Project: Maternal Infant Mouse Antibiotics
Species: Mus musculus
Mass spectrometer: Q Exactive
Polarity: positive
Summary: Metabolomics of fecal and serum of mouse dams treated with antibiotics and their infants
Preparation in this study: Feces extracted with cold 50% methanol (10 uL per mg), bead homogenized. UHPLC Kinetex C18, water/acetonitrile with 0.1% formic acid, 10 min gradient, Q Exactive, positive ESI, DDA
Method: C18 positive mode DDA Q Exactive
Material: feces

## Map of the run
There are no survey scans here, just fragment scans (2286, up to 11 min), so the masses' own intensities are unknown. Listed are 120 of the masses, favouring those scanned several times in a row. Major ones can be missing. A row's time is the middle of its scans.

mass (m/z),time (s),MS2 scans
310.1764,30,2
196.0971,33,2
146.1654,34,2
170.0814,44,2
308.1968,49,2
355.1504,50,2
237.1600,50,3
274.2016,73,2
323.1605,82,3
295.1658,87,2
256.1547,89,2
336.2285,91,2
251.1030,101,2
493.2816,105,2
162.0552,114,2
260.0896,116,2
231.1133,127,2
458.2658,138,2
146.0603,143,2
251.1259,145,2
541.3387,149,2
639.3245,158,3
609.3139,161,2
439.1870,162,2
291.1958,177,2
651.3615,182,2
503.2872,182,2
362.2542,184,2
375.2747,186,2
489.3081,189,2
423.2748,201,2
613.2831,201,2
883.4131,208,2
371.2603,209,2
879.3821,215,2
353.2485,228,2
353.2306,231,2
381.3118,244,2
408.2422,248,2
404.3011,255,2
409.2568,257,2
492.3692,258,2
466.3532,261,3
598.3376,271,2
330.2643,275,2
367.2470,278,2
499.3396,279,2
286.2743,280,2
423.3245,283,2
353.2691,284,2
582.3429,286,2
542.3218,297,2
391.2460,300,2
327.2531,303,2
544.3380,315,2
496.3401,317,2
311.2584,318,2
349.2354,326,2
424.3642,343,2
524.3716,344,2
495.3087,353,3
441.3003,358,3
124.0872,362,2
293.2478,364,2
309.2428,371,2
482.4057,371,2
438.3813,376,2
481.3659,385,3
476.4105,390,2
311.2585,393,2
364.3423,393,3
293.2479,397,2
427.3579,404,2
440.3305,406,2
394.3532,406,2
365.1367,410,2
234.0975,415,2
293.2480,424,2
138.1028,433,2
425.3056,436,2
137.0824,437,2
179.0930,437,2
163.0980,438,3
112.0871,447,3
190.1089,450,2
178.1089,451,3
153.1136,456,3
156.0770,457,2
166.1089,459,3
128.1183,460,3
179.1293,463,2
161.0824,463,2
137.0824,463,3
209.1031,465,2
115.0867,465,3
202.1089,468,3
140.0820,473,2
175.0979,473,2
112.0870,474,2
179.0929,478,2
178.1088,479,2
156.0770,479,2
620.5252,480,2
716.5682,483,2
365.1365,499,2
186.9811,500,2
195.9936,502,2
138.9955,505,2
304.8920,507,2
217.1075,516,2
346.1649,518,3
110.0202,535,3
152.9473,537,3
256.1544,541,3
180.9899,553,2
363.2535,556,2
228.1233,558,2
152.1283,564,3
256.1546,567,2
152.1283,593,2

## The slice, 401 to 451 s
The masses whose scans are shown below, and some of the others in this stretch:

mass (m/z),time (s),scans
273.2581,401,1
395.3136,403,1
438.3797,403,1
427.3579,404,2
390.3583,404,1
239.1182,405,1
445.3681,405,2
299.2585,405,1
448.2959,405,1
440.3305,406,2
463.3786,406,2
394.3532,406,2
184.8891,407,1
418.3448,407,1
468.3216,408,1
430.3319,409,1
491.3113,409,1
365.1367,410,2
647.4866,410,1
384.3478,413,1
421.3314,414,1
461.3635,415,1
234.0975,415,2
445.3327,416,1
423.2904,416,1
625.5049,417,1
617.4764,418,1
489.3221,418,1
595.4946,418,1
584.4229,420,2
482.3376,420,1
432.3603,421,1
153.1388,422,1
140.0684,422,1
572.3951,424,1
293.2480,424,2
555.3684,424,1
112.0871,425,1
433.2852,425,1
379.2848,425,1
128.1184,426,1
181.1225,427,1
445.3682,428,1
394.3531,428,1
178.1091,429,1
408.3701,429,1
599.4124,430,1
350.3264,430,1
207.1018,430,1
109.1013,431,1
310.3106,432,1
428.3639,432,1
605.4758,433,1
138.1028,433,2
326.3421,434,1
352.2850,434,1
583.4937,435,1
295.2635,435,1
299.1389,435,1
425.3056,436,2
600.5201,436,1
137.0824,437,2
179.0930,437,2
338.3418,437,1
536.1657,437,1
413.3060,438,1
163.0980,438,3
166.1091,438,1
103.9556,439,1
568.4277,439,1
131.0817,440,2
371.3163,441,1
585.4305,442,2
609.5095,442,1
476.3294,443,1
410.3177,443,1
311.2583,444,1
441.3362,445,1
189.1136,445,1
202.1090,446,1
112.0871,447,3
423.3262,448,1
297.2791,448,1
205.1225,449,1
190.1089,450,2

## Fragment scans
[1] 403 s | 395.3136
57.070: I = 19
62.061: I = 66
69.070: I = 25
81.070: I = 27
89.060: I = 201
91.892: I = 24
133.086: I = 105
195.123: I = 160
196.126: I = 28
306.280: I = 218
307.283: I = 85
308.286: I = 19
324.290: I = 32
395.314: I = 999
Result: Ion C22H44NaO4+, likely [M+Na]+ of C22H44O4; structure open.

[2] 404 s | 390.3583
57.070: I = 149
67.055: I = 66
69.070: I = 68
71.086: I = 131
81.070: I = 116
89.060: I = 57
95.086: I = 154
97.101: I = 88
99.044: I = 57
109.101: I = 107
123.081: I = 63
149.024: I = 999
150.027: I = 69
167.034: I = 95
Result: Comes out with scan 1, and together they fit one molecule, C22H44O4, as [M+Na]+ there and [M+NH4]+ here. The ion is then C22H48NO4+.

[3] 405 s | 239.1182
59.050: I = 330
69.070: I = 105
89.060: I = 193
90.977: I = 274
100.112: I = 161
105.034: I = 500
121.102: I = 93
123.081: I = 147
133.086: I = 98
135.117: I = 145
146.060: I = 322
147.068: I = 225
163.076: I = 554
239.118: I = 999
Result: Ion formula probably C15H15N2O+. The call may need more than this one scan. (p = 0.84).
Peaks:
59.050 C3H7O+
69.070 C5H9+
105.034 C7H5O+
123.081 C8H11O+
146.060 C9H8NO+ (loss of C6H7N)
147.068 C9H9NO+•
239.118 C15H15N2O+ precursor

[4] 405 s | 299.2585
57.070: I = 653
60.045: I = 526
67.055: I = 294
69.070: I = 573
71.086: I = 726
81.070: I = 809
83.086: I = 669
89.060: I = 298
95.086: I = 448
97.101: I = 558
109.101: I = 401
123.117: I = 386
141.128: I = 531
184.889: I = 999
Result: Composition C18H35O3+; not identified further. (p = 1.00).
Peaks:
57.070 C4H9+
67.055 C5H7+
69.070 C5H9+
71.086 C5H11+
81.070 C6H9+
83.086 C6H11+
95.086 C7H11+
97.101 C7H13+
109.101 C8H13+
123.117 C9H15+
141.128 C9H17O+

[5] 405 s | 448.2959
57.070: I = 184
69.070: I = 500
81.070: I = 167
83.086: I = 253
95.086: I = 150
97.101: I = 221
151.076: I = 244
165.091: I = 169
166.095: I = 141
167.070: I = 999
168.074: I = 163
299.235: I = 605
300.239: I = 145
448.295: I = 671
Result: By mass alone: 165.091 C10H13O2+, 151.076 C9H11O2+, 97.101 C7H13+, 95.086 C7H11+, 83.086 C6H11+, 81.070 C6H9+, 69.070 C5H9+, 57.070 C4H9+.

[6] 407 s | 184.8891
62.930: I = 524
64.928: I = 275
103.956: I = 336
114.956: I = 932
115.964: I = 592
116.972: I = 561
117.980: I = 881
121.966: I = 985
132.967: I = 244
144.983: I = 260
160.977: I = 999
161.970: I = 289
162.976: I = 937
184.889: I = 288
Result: Reads as inorganic or metal-containing ion. (p = 0.80)

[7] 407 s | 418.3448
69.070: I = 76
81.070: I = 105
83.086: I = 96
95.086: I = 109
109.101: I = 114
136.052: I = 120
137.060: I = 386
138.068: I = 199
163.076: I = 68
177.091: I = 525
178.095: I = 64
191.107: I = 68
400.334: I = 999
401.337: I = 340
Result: Losses from the precursor: H2O to 400.334. By mass alone: 137.060 C8H9O2+, 109.101 C8H13+, 95.086 C7H11+, 83.086 C6H11+, 81.070 C6H9+, 69.070 C5H9+. Ranked ion formulas (unconfirmed): C23H49NO3P+ 0.19.

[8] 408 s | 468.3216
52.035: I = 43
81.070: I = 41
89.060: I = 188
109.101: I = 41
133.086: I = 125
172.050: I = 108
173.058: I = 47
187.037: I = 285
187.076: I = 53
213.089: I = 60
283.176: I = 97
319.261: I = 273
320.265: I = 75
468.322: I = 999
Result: By mass alone: 133.086 C6H13O3+, 109.101 C8H13+, 89.060 C4H9O2+, 81.070 C6H9+.

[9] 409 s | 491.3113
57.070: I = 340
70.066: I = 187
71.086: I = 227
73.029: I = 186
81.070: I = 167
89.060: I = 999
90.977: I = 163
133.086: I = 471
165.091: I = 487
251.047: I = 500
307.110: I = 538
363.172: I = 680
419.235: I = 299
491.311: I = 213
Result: By mass alone: 165.091 C10H13O2+, 133.086 C6H13O3+, 89.060 C4H9O2+, 81.070 C6H9+, 73.029 C3H5O2+, 71.086 C5H11+, 70.066 C4H8N+, 57.070 C4H9+.

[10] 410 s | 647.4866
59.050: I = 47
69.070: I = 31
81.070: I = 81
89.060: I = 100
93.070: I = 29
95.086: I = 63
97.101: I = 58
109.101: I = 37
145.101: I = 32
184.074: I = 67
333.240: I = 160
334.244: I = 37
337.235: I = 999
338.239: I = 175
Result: Ion formula probably C37H68NaO7+.
Peaks:
59.050 C3H7O+
81.070 C6H9+
95.086 C7H11+
97.101 C7H13+
333.240 C19H34NaO3+
337.235 C18H34NaO4+

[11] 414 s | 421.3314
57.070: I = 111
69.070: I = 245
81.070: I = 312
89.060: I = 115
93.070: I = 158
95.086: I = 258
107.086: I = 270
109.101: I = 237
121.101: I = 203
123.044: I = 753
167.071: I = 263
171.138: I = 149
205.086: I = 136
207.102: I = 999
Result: Ion C26H45O4+, likely [M+H]+ of C26H44O4; structure open. (p = 0.79).
Peaks:
57.070 C4H9+
69.070 C5H9+
81.070 C6H9+
93.070 C7H9+
95.086 C7H11+
107.086 C8H11+
109.101 C8H13+
123.044 C7H7O2+
167.071 C9H11O3+
171.138 C10H19O2+
205.086 C12H13O3+
207.102 C12H15O3+

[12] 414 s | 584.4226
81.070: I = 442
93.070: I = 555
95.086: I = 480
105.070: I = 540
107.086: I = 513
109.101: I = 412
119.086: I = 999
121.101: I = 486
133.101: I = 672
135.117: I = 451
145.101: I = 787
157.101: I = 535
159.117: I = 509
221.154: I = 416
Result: By mass alone: 159.117 C12H15+, 157.101 C12H13+, 145.101 C11H13+, 135.117 C10H15+, 133.101 C10H13+, 119.086 C9H11+, 109.101 C8H13+, 107.086 C8H11+, 105.070 C8H9+, 95.086 C7H11+, 93.070 C7H9+, 81.070 C6H9+.

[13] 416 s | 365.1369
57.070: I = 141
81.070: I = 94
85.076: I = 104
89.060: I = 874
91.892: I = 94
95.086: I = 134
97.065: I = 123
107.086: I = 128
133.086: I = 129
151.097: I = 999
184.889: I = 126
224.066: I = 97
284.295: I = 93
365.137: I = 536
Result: Ion formula probably C20H22NaO5+. Another ion of the same compound would help confirm this. (p = 0.59).
Peaks:
57.070 C4H9+
81.070 C6H9+
95.086 C7H11+
97.065 C6H9O+
107.086 C8H11+
151.097 C6H15O4+
365.137 C20H22NaO5+ precursor

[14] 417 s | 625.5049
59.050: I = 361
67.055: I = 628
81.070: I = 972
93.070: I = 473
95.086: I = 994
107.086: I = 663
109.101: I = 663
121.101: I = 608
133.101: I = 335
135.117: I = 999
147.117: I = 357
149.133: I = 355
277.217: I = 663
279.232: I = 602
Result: By mass alone: 149.133 C11H17+, 147.117 C11H15+, 135.117 C10H15+, 133.101 C10H13+, 109.101 C8H13+, 107.086 C8H11+, 95.086 C7H11+, 93.070 C7H9+, 81.070 C6H9+, 67.055 C5H7+, 59.050 C3H7O+.

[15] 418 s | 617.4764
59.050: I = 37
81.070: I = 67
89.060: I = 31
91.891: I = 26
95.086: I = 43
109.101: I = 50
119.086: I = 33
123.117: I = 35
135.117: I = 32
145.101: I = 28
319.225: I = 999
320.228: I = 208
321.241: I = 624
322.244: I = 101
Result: Ion C36H66NaO6+, likely [M+Na]+ of C36H66O6; structure open. (p = 0.74).
Peaks:
81.070 C6H9+
95.086 C7H11+
109.101 C8H13+
319.225 C18H32NaO3+
321.241 C18H34NaO3+

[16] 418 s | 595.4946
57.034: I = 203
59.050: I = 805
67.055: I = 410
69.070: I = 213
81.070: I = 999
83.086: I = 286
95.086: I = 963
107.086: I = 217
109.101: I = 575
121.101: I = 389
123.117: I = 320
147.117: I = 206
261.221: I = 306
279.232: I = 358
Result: Elutes with scan 15, and the two masses fit one molecule, C36H66O6, as [M+Na]+ there and [M+H]+ here. So this ion is probably C36H67O6+.
Peaks:
57.034 C3H5O+
59.050 C3H7O+
67.055 C5H7+
69.070 C5H9+
81.070 C6H9+
83.086 C6H11+
95.086 C7H11+
107.086 C8H11+
109.101 C8H13+
123.117 C9H15+
147.117 C11H15+
261.221 C18H29O+
279.232 C18H31O2+

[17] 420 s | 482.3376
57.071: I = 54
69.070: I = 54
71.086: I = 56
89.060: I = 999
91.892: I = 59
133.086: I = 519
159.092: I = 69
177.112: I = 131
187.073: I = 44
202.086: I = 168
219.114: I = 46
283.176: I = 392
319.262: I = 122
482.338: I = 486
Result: By mass alone: 159.092 C10H11N2+, 133.086 C6H13O3+, 89.060 C4H9O2+, 71.086 C5H11+, 69.070 C5H9+.

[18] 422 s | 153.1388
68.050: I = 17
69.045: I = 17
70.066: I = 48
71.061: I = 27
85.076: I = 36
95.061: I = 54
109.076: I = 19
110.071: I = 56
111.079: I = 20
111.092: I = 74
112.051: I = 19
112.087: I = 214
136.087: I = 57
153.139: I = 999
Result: Composition C9H17N2+; not identified further.

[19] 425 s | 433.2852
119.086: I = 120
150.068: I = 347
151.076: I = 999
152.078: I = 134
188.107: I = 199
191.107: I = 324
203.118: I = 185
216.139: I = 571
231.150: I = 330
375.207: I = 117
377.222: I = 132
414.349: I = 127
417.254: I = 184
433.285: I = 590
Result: [M+H]+ of C28H36N2O2; best candidate, uncertain: CCOc1ccc2c(c1)C(C)=CC(C)(C)N2c1cc(OCC)cc2c1NC(C)(C)C=C2C. This scan alone may not settle the call. (p = 0.67).
Chance of each structure for C28H36N2O2 [M+H]+:
CCOc1ccc2c(c1)C(C)=CC(C)(C)N2c1cc(OCC)cc2c1NC(C)(C)C=C2C, p=0.67
something else, p=0.33
Peaks:
119.086 C9H11+
150.068 C9H10O2+•
151.076 C9H11O2+
188.107 C12H14NO+
191.107 C12H15O2+
203.118 C12H15N2O+
216.139 C14H18NO+
231.150 C14H19N2O+
375.207 C24H27N2O2+ (loss of C4H10)
377.222 C24H29N2O2+ (loss of C4H8)
417.254 C27H33N2O2+ (loss of CH4)
433.285 C28H37N2O2+ precursor

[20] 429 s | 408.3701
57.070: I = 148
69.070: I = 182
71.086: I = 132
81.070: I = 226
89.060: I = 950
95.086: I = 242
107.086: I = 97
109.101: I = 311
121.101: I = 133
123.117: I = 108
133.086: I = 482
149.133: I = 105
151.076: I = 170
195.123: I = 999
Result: [M+NH4]+ of C22H46O5; a weak lead is 2-[2-[2-(2-tetradecoxyethoxy)ethoxy]ethoxy]ethanol, CCCCCCCCCCCCCCOCCOCCOCCOCCO or something close to it. This scan alone may not settle the call. (p = 0.55).
Peaks:
57.070 C4H9+
69.070 C5H9+
71.086 C5H11+
81.070 C6H9+
95.086 C7H11+
107.086 C8H11+
109.101 C8H13+
123.117 C9H15+
149.133 C11H17+
195.123 C8H19O5+

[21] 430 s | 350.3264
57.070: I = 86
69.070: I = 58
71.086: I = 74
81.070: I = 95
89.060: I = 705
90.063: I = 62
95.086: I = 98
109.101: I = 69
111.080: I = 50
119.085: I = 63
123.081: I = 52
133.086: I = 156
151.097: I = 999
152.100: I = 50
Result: [M+NH4]+ of C19H40O4; a weak lead is 2-[2-(2-tridecoxyethoxy)ethoxy]ethanol, CCCCCCCCCCCCCOCCOCCOCCO or something close to it. (p = 0.51).
Chance of each structure for C19H40O4 [M+NH4]+:
2-[2-(2-tridecoxyethoxy)ethoxy]ethanol, CCCCCCCCCCCCCOCCOCCOCCO, p=0.20
2-[2-(2-tridecan-2-yloxyethoxy)ethoxy]ethanol, CCCCCCCCCCCC(C)OCCOCCOCCO, p=0.05
2-[2-[2-(11-methyldodecoxy)ethoxy]ethoxy]ethanol, CC(C)CCCCCCCCCCOCCOCCOCCO, p=0.04
something else, p=0.71
Peaks:
57.070 C4H9+
69.070 C5H9+
71.086 C5H11+
81.070 C6H9+
95.086 C7H11+
109.101 C8H13+
111.080 C7H11O+
119.085 C9H11+
123.081 C8H11O+
151.097 C6H15O4+

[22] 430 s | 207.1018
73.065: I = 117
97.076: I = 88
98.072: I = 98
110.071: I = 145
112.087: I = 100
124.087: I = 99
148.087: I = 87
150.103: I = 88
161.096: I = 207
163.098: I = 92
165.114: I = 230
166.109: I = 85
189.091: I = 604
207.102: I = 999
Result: Composition C12H15O3+; not identified further.

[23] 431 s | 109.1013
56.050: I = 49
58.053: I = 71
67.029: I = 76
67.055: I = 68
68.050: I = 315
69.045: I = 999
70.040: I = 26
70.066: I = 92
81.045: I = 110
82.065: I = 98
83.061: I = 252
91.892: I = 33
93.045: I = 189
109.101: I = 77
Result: Composition C8H13+; not identified further. Possibly formed in the source. Some main peaks are unassigned, so the spectrum may be mixed.

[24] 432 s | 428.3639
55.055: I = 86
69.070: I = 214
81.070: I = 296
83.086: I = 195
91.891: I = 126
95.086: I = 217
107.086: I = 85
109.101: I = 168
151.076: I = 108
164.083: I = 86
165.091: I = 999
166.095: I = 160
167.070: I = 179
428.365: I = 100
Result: By mass alone: 165.091 C10H13O2+, 151.076 C9H11O2+, 109.101 C8H13+, 107.086 C8H11+, 95.086 C7H11+, 83.086 C6H11+, 81.070 C6H9+, 69.070 C5H9+, 55.055 C4H7+.

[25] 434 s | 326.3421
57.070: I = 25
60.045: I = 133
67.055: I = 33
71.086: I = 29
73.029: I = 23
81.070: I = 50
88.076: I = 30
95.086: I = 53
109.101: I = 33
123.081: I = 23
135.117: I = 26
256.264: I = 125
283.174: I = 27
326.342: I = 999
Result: [M+H]+ of C21H43NO; probably amylamine-C16:0, CCCCCCCCCCCCCCCC(=O)NCCCCC or a near isomer. (p = 0.79).
Peaks:
57.070 C4H9+
60.045 C2H6NO+
67.055 C5H7+
71.086 C5H11+
81.070 C6H9+
88.076 C4H10NO+
95.086 C7H11+
109.101 C8H13+
135.117 C10H15+
256.264 C16H34NO+ (loss of C5H10)
326.342 C21H44NO+ precursor

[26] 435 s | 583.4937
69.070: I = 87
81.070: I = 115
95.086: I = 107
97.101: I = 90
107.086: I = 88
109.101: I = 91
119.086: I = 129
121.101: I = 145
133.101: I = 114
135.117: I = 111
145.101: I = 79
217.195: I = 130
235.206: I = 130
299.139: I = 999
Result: By mass alone: 145.101 C11H13+, 135.117 C10H15+, 133.101 C10H13+, 119.086 C9H11+, 109.101 C8H13+, 107.086 C8H11+, 97.101 C7H13+, 95.086 C7H11+, 81.070 C6H9+, 69.070 C5H9+.

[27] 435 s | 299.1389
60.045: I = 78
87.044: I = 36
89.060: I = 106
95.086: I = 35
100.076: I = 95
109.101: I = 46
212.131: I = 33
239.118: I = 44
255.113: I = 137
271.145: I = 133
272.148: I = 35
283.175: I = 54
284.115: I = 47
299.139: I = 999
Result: Ion formula probably C17H19N2O3+. The call may need more than this one scan. (p = 0.55).
Peaks:
60.045 C2H6NO+
87.044 C4H7O2+
95.086 C7H11+
100.076 C5H10NO+
109.101 C8H13+
212.131 C14H16N2+•
239.118 C15H15N2O+ (loss of C2H4O2)
255.113 C15H15N2O2+ (loss of C2H4O)
271.145 C16H19N2O2+ (loss of CO)
284.115 C16H16N2O3+•
299.139 C17H19N2O3+ precursor

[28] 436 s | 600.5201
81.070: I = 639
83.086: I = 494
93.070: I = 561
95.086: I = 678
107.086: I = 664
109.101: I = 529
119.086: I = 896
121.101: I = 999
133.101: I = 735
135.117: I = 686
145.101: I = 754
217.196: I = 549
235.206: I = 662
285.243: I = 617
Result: Ion C35H70NO6+, likely [M+NH4]+ of C35H66O6; structure open. This scan alone may not settle the call. (p = 0.78).
Peaks:
81.070 C6H9+
83.086 C6H11+
93.070 C7H9+
95.086 C7H11+
107.086 C8H11+
109.101 C8H13+
119.086 C9H11+
133.101 C10H13+
135.117 C10H15+
145.101 C11H13+
217.196 C16H25+
235.206 C16H27O+
285.243 C17H33O3+

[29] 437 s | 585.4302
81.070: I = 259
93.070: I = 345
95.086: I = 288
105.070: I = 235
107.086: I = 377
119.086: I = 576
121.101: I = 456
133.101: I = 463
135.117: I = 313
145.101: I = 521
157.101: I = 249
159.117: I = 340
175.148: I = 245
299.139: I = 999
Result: [M+H]+ of C40H56O3; best candidate, uncertain: Antheraxanthin, CC(C=CC=C(C)C=CC1=C(C)CC(O)CC1(C)C)=CC=CC=C(C)C=CC=C(C)C=CC12OC1(C)CC(O)CC2(C)C. (p = 0.51).
Chance of each structure for C40H56O3 [M+H]+:
Antheraxanthin, CC(C=CC=C(C)C=CC1=C(C)CC(O)CC1(C)C)=CC=CC=C(C)C=CC=C(C)C=CC12OC1(C)CC(O)CC2(C)C, p=0.51
Flavoxanthin, CC(C=CC=C(C)C=CC1C(C)=CC(O)CC1(C)C)=CC=CC=C(C)C=CC=C(C)C1C=C2C(C)(C)CC(O)CC2(C)O1, p=0.14
CC(C=CC=C(C)C=CC1C(C)=CC(O)CC1(C)C)=CC=CC=C(C)C=CC=C(C)C=CC1(O)C(C)=CC(O)CC1(C)C, p=0.07
something else, p=0.28
Peaks:
81.070 C6H9+
93.070 C7H9+
95.086 C7H11+
105.070 C8H9+
107.086 C8H11+
119.086 C9H11+
133.101 C10H13+
135.117 C10H15+
145.101 C11H13+
157.101 C12H13+
159.117 C12H15+
175.148 C13H19+

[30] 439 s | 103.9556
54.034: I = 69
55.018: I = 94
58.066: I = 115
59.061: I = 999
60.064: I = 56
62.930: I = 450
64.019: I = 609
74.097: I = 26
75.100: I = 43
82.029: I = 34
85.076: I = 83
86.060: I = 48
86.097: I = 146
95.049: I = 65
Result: Unassigned.

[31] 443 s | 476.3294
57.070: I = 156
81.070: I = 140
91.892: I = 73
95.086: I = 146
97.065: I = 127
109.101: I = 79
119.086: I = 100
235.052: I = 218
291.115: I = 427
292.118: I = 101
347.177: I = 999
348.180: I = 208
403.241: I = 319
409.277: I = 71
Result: [M+NH4]+ of C28H43O3P; best candidate, uncertain: bis(2,4-ditert-butylphenyl) hydrogen phosphite, CC(C)(C)c1ccc(OP(O)Oc2ccc(C(C)(C)C)cc2C(C)(C)C)c(C(C)(C)C)c1. (p = 0.54). Class: Benzene and substituted derivatives.
Chance of each structure for C28H43O3P [M+NH4]+:
bis(2,4-ditert-butylphenyl) hydrogen phosphite, CC(C)(C)c1ccc(OP(O)Oc2ccc(C(C)(C)C)cc2C(C)(C)C)c(C(C)(C)C)c1, p=0.54
something else, p=0.46
Peaks:
57.070 C4H9+
81.070 C6H9+
95.086 C7H11+
109.101 C8H13+
119.086 C9H11+
235.052 C12H12O3P+
291.115 C16H20O3P+
347.177 C20H28O3P+
403.241 C24H36O3P+ (loss of C4H11N)

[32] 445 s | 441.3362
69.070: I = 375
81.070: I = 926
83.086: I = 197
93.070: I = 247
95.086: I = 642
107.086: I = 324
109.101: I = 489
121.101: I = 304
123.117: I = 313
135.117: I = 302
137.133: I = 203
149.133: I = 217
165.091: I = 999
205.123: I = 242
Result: Ion C29H45O3+, likely [M+H]+ of C29H44O3; structure open. (p = 0.79).
Chance of each structure for C29H44O3 [M+H]+:
Vatiquinone, CC(C)=CCCC(C)=CCCC(C)=CCCC(C)(O)CCC1=C(C)C(=O)C(C)=C(C)C1=O, p=0.41
13'-hydroxy-alpha-tocotrienol, CC(=CCCC(C)=CCCC(C)=CCCC1(C)CCc2c(C)c(O)c(C)c(C)c2O1)CO, p=0.13
CC(C)=CCCC(C)=CCCC(C)=CCCC1(C)CCc2c(CO)c(O)c(C)c(C)c2O1, p=0.06
something else, p=0.40
Peaks:
69.070 C5H9+
81.070 C6H9+
83.086 C6H11+
93.070 C7H9+
95.086 C7H11+
107.086 C8H11+
109.101 C8H13+
123.117 C9H15+
135.117 C10H15+
137.133 C10H17+
149.133 C11H17+
165.091 C10H13O2+
205.123 C13H17O2+

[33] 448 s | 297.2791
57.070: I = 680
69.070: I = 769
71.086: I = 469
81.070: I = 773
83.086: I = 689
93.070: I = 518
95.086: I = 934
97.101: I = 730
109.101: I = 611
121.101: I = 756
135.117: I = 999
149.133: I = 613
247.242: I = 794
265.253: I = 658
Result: A weak lead: FA 18:1 methyl ester, C19H36O2, [M+H]+. (p = 0.64).
Peaks:
57.070 C4H9+
69.070 C5H9+
71.086 C5H11+
81.070 C6H9+
83.086 C6H11+
93.070 C7H9+
95.086 C7H11+
97.101 C7H13+
109.101 C8H13+
135.117 C10H15+
149.133 C11H17+
247.242 C18H31+
265.253 C18H33O+ (loss of CH4O)

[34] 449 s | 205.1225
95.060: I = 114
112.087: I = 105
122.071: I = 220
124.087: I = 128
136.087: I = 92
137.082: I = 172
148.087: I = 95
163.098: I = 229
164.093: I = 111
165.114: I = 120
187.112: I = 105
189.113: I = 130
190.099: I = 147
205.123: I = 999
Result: Ion formula probably C13H17O2+. The call may need more than this one scan.

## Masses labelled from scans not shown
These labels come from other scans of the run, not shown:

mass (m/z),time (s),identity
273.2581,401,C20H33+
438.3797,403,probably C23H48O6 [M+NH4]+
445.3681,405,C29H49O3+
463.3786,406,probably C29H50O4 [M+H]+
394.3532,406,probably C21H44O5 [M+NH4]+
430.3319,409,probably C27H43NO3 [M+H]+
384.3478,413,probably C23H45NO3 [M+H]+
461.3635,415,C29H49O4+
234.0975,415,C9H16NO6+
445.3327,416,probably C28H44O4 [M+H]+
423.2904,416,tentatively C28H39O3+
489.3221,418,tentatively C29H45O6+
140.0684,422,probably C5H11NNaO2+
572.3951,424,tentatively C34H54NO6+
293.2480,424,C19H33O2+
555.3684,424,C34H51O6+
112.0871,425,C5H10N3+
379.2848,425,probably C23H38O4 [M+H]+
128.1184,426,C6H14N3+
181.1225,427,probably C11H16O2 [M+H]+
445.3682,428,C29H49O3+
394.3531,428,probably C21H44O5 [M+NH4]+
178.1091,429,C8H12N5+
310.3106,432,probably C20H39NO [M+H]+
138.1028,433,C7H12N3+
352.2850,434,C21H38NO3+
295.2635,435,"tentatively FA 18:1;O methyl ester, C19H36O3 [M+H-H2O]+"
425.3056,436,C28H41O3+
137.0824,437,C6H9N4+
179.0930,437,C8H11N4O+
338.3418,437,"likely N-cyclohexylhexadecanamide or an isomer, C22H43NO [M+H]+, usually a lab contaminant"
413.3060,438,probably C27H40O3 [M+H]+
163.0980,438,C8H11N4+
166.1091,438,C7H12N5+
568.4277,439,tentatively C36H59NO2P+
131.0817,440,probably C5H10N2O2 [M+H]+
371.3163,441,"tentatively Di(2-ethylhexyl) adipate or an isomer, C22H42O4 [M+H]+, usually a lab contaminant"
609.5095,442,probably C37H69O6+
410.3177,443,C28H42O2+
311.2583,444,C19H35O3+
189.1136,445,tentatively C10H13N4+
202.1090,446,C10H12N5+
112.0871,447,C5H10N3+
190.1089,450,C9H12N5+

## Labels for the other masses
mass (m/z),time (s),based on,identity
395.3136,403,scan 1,probably C22H44O4 [M+Na]+
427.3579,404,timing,probably [M+H-2H2O]+ of the molecule that gives 463.3786 (C29H50O4)
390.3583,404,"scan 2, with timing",probably [M+NH4]+ of the molecule that gives 395.3136 (C22H44O4)
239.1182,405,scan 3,tentatively C15H15N2O+
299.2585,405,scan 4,C18H35O3+
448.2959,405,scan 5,unknown
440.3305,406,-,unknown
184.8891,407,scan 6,probably an inorganic or metal-containing ion
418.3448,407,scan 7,unknown
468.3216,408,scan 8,unknown
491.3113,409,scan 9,unknown
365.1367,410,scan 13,tentatively C20H22NaO5+
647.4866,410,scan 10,tentatively C37H68NaO7+
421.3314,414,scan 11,probably C26H44O4 [M+H]+
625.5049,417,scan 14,unknown
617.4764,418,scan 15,probably C36H66O6 [M+Na]+
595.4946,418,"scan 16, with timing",probably [M+H]+ of the molecule that gives 617.4764 (C36H66O6)
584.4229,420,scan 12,unknown
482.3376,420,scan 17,unknown
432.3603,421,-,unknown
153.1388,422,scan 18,probably C9H17N2+
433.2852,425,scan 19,"tentatively CCOc1ccc2c(c1)C(C)=CC(C)(C)N2c1cc(OCC)cc2c1NC(C)(C)C=C2C, C28H36N2O2 [M+H]+, usually a lab contaminant"
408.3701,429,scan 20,"tentatively 2-[2-[2-(2-tetradecoxyethoxy)ethoxy]ethoxy]ethanol or an isomer, C22H46O5 [M+NH4]+, usually a lab contaminant"
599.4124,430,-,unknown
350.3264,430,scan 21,"tentatively 2-[2-(2-tridecoxyethoxy)ethoxy]ethanol or an isomer, C19H40O4 [M+NH4]+, usually a lab contaminant"
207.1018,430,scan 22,probably C12H15O3+
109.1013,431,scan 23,probably C8H13+ (the spectrum may be mixed)
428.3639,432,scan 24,unknown
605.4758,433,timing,probably [M+Na]+ of the molecule that gives 600.5201 (C35H66O6)
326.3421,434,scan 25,"likely amylamine-C16:0 or an isomer, C21H43NO [M+H]+, usually a lab contaminant"
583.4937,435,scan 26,unknown
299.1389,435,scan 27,tentatively C17H19N2O3+
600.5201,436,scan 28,probably C35H66O6 [M+NH4]+
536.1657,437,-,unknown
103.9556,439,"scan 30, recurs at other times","unknown (perhaps background, or a peak's tail)"
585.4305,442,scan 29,"tentatively Antheraxanthin, C40H56O3 [M+H]+"
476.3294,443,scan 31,"tentatively bis(2,4-ditert-butylphenyl) hydrogen phosphite, C28H43O3P [M+NH4]+, usually a lab contaminant"
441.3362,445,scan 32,probably C29H44O3 [M+H]+
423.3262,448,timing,probably [M+H-H2O]+ of the molecule that gives 441.3362 (C29H44O3)
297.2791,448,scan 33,"tentatively FA 18:1 methyl ester, C19H36O2 [M+H]+"
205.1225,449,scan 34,tentatively C13H17O2+

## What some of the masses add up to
- At 403 s, 2 masses probably come from one molecule, C22H44O4: 395.3136 [M+Na]+ and 390.3583 [M+NH4]+.
- At 406 s, 2 masses probably come from one molecule, C29H50O4: 463.3786 [M+H]+ and 427.3579 [M+H-2H2O]+.
- At 418 s, 2 masses probably come from one molecule, C36H66O6: 617.4764 [M+Na]+ and 595.4946 [M+H]+.
- At 436 s, 2 masses probably come from one molecule, C35H66O6: 600.5201 [M+NH4]+ and 605.4758 [M+Na]+.
- At 445 s, 2 masses probably come from one molecule, C29H44O3: 441.3362 [M+H]+ and 423.3262 [M+H-H2O]+.